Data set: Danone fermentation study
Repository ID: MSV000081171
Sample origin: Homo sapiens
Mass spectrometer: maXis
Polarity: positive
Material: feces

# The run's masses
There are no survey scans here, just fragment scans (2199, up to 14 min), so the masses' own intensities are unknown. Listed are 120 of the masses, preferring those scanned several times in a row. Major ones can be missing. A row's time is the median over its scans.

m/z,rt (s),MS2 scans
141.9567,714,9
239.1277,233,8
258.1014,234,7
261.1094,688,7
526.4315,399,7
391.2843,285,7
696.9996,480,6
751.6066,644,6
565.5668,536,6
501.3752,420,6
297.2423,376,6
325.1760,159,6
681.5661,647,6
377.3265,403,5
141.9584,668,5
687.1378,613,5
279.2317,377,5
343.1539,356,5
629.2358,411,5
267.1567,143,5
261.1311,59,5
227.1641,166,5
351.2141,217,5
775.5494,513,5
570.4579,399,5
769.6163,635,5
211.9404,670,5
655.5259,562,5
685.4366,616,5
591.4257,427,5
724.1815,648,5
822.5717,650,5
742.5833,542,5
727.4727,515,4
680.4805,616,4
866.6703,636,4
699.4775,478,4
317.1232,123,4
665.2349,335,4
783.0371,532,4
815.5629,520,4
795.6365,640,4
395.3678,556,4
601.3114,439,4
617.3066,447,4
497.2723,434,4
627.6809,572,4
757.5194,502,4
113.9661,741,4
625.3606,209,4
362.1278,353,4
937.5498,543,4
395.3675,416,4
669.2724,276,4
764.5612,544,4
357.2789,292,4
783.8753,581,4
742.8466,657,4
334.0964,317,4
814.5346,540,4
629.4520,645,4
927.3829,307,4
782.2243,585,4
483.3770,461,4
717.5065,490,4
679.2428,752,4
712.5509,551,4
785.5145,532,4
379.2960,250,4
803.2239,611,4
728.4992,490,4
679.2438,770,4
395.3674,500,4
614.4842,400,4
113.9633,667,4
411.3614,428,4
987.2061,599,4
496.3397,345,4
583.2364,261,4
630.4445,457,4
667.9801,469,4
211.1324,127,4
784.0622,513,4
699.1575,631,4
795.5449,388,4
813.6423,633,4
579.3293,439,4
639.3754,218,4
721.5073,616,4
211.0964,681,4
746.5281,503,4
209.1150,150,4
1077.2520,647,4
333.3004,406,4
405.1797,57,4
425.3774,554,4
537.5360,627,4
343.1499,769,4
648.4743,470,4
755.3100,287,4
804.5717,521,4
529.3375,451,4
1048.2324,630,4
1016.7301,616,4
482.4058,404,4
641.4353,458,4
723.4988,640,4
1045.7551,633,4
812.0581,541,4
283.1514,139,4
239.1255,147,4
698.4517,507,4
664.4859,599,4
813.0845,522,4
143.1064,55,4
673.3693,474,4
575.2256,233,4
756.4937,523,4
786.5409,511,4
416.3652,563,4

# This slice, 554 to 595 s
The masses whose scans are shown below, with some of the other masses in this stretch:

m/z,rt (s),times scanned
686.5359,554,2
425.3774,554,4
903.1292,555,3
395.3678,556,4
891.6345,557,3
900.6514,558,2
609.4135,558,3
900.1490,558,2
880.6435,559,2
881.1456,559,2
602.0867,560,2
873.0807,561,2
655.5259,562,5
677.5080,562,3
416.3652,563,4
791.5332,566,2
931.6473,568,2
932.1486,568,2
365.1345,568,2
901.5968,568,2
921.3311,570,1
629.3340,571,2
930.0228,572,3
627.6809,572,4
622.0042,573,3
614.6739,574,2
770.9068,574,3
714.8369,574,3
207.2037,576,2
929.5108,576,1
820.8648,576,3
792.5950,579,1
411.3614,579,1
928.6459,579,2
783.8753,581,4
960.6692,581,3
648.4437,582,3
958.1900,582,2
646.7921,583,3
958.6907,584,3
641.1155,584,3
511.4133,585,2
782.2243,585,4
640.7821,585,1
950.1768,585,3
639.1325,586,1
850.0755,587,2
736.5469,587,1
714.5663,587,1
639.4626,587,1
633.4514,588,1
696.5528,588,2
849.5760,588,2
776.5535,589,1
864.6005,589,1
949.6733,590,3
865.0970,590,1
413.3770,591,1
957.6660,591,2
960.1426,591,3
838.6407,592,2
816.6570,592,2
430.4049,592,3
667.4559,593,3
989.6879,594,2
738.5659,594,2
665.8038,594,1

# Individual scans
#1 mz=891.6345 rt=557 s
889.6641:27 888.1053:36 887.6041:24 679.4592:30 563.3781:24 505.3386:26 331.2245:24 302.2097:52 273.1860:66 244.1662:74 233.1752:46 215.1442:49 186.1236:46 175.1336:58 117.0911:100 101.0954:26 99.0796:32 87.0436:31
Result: By mass alone: 117.0911 C6H13O2+, 87.0436 C4H7O2+. Formula: undetermined. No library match.

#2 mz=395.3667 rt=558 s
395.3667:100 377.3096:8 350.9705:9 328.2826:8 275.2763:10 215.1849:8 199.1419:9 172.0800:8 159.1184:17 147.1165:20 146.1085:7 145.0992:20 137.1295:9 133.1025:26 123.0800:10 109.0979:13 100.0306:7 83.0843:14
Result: Best ion formula, uncertain: C29H47+. This scan alone may not settle the call.

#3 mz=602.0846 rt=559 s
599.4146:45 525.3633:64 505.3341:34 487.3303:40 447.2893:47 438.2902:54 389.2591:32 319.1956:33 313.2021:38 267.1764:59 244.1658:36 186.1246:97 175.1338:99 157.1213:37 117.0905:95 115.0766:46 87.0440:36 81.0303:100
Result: By mass alone: 87.0440 C4H7O2+. Formula: undetermined. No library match.

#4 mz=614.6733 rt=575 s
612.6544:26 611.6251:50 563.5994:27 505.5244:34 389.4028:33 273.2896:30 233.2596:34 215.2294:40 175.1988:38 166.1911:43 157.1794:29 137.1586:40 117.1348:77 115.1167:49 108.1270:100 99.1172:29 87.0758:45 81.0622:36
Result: By mass alone: 99.1172 C7H15+. Formula: undetermined. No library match.

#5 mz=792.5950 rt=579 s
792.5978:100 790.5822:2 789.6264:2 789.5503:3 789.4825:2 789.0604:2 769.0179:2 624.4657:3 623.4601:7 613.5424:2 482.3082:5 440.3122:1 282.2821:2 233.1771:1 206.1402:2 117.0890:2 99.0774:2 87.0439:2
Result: The ion is C44H83NNaO9+. This ion alone may not settle the call.

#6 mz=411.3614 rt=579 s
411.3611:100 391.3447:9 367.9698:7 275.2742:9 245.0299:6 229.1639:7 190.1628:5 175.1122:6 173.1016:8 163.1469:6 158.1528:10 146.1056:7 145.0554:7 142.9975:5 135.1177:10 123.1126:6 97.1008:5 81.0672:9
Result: The ion is C29H47O+. This scan alone may not settle the call.

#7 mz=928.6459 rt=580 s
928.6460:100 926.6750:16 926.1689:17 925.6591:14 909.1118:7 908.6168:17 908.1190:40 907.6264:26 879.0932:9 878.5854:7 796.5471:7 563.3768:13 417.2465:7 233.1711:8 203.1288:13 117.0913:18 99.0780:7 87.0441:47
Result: By mass alone: 117.0913 C6H13O2+, 87.0441 C4H7O2+. Formula: undetermined. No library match.

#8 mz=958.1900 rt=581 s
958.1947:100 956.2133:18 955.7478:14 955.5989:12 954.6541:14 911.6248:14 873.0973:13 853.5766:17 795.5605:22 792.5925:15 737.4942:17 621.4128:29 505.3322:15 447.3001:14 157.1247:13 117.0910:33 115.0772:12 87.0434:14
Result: By mass alone: 117.0910 C6H13O2+, 87.0434 C4H7O2+. Formula: undetermined. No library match.

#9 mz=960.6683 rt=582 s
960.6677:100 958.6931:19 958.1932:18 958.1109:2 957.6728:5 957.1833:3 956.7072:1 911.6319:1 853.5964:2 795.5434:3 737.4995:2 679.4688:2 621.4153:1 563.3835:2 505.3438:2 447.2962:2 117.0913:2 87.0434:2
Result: By mass alone: 117.0913 C6H13O2+, 87.0434 C4H7O2+. Formula: undetermined. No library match.

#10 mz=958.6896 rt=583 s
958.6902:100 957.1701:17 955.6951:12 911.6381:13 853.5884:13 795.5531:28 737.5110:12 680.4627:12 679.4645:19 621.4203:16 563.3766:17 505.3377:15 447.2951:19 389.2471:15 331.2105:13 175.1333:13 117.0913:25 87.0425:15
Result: By mass alone: 117.0913 C6H13O2+. Formula: undetermined. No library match.

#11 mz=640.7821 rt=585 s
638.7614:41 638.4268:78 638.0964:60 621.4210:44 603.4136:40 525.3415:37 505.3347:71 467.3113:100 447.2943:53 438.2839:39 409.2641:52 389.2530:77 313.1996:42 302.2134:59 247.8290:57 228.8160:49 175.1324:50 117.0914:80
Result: By mass alone: 117.0914 C6H13O2+. Formula: undetermined. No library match.

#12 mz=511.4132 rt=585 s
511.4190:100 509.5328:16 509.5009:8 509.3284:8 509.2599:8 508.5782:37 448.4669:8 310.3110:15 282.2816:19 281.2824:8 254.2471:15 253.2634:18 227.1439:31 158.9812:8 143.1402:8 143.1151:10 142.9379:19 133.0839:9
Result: Formula: undetermined. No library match.

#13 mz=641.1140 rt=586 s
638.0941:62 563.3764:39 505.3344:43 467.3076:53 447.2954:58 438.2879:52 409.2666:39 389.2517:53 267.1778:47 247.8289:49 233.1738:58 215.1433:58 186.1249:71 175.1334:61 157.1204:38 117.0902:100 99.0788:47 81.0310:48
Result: Best ion formula, uncertain: C30H25O16+. This scan alone may not settle the call. Much of the strong signal is not assigned to this ion.

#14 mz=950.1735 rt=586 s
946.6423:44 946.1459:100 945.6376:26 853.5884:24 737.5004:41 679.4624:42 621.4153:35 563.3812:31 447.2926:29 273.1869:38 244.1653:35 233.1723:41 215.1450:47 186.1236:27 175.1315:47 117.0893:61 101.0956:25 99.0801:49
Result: Formula: undetermined. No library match.

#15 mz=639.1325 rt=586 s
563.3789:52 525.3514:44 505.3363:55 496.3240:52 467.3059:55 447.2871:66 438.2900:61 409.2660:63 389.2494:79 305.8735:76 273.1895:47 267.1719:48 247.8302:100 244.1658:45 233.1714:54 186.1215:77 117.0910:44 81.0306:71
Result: By mass alone: 117.0910 C6H13O2+. Formula: undetermined. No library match.

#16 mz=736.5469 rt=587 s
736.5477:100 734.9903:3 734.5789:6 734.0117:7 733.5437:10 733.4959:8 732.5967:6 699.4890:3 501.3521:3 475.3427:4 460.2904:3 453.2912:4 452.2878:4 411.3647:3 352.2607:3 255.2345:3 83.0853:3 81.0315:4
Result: By mass alone: 83.0853 C6H11+. Formula: undetermined. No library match.

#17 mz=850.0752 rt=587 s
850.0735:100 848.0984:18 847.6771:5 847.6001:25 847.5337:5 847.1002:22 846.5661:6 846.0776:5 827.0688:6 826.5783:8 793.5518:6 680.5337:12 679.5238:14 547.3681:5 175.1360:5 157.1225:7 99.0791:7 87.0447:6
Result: By mass alone: 157.1225 C9H17O2+, 87.0447 C4H7O2+. Formula: undetermined. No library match.

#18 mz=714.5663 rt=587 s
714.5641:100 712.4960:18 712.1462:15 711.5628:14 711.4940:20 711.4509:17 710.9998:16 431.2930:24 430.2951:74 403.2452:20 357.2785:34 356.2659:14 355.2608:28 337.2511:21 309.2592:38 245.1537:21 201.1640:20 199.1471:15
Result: Assigned ions: 430.2951 C26H40NO4+, 357.2785 C24H37O2+. Best ion formula, uncertain: C44H76NO6+.

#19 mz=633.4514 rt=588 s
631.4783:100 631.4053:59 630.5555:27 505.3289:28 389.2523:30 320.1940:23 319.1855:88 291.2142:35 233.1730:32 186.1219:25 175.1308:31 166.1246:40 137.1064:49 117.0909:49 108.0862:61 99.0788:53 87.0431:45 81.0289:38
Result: By mass alone: 137.1064 C8H13N2+, 87.0431 C4H7O2+. Formula: undetermined. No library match.

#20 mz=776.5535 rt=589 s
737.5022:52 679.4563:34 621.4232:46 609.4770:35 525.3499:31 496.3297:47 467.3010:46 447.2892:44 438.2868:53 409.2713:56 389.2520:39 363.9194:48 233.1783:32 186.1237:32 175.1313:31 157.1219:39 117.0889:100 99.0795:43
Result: Formula: undetermined. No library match.

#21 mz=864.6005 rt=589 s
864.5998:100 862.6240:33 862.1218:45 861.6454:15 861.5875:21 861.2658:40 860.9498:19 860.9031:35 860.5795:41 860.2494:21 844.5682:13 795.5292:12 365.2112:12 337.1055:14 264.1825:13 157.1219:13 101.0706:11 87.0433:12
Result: By mass alone: 101.0706 C4H9N2O+, 87.0433 C4H7O2+. Formula: undetermined. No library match.

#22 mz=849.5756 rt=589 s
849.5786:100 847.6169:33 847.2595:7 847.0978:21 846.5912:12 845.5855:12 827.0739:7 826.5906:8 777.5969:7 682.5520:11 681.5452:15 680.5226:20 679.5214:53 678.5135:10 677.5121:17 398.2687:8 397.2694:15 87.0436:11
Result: By mass alone: 87.0436 C4H7O2+. Formula: undetermined. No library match.

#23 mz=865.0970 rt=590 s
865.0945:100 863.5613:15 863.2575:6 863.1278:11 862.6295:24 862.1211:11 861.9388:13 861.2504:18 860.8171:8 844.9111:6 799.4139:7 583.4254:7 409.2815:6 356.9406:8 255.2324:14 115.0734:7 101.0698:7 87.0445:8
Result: By mass alone: 87.0445 C4H7O2+. Formula: undetermined. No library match.

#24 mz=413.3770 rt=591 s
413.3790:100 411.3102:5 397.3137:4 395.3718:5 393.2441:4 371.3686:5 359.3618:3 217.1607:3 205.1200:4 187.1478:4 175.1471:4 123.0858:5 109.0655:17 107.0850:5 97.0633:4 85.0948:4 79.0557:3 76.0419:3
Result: Assigned product ions: 371.3686 C27H47+, 109.0655 C7H9O+, 107.0850 C8H11+. The ion is C29H49O+.

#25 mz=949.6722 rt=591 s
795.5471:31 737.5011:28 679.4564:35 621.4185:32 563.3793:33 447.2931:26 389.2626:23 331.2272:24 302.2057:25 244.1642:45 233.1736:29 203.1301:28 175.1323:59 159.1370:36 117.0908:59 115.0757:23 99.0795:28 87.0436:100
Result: By mass alone: 115.0757 C6H11O2+, 87.0436 C4H7O2+. Formula: undetermined. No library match.

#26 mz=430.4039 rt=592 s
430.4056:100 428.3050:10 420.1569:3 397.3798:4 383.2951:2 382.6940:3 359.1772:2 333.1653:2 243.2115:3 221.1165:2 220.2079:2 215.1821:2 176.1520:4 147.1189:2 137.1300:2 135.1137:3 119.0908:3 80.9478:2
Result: Best ion formula, uncertain: C29H52NO+. This scan alone may not settle the call.

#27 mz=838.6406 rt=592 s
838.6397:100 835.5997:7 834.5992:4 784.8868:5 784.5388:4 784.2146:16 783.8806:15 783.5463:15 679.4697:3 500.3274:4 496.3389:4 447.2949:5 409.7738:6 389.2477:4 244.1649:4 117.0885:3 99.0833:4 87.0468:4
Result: Best ion formula, uncertain: C46H89NNaO10+. This ion alone may not settle the call.

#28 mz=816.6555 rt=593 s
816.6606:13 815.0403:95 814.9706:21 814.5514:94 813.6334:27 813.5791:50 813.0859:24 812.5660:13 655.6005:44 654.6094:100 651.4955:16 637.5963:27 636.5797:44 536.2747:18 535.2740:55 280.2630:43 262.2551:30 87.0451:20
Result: Assigned product ions: 655.6005 C44H79O3+, 280.2630 C18H34NO+. Best ion formula, uncertain: C46H90NO10+.

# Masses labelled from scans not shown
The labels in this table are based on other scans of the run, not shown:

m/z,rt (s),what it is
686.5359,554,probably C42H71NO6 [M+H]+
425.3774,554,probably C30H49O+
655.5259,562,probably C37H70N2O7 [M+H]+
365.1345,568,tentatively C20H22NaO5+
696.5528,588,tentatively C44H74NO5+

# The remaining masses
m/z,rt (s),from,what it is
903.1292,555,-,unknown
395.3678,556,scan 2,tentatively C29H47+
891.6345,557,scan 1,unknown
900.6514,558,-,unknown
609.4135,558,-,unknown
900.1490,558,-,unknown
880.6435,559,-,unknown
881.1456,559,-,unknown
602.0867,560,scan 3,unknown
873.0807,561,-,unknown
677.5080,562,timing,probably [M+Na]+ of the molecule that gives 655.5259 (C37H70N2O7)
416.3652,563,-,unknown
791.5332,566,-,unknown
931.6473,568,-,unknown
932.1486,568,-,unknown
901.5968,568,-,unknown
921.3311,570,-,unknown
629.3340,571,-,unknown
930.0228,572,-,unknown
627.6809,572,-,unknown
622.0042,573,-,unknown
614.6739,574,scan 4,unknown
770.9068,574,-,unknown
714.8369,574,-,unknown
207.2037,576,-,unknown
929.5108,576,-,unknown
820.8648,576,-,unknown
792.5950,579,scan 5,probably C44H83NNaO9+
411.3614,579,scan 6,probably C29H47O+
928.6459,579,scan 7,unknown
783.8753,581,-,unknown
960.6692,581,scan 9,unknown
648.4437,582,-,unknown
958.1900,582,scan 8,unknown
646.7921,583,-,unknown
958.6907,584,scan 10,unknown
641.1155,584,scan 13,tentatively C30H25O16+ (the spectrum may be mixed)
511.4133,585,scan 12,unknown
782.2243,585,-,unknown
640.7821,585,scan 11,unknown
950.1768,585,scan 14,unknown
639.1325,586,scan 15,unknown
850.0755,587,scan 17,unknown
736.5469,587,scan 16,unknown
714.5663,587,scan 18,tentatively C44H76NO6+
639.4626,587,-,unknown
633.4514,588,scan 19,unknown
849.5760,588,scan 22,unknown
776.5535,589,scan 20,unknown
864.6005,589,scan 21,unknown
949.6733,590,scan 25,unknown
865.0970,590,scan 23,unknown
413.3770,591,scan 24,probably C29H49O+
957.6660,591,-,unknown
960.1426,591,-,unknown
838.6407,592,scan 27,tentatively C46H89NNaO10+
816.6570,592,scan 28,tentatively C46H90NO10+
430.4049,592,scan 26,tentatively C29H52NO+
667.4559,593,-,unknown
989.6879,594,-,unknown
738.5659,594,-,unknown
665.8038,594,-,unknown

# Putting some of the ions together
- At 562 s, 2 masses probably come from one molecule, C37H70N2O7: 655.5259 [M+H]+ and 677.5080 [M+Na]+.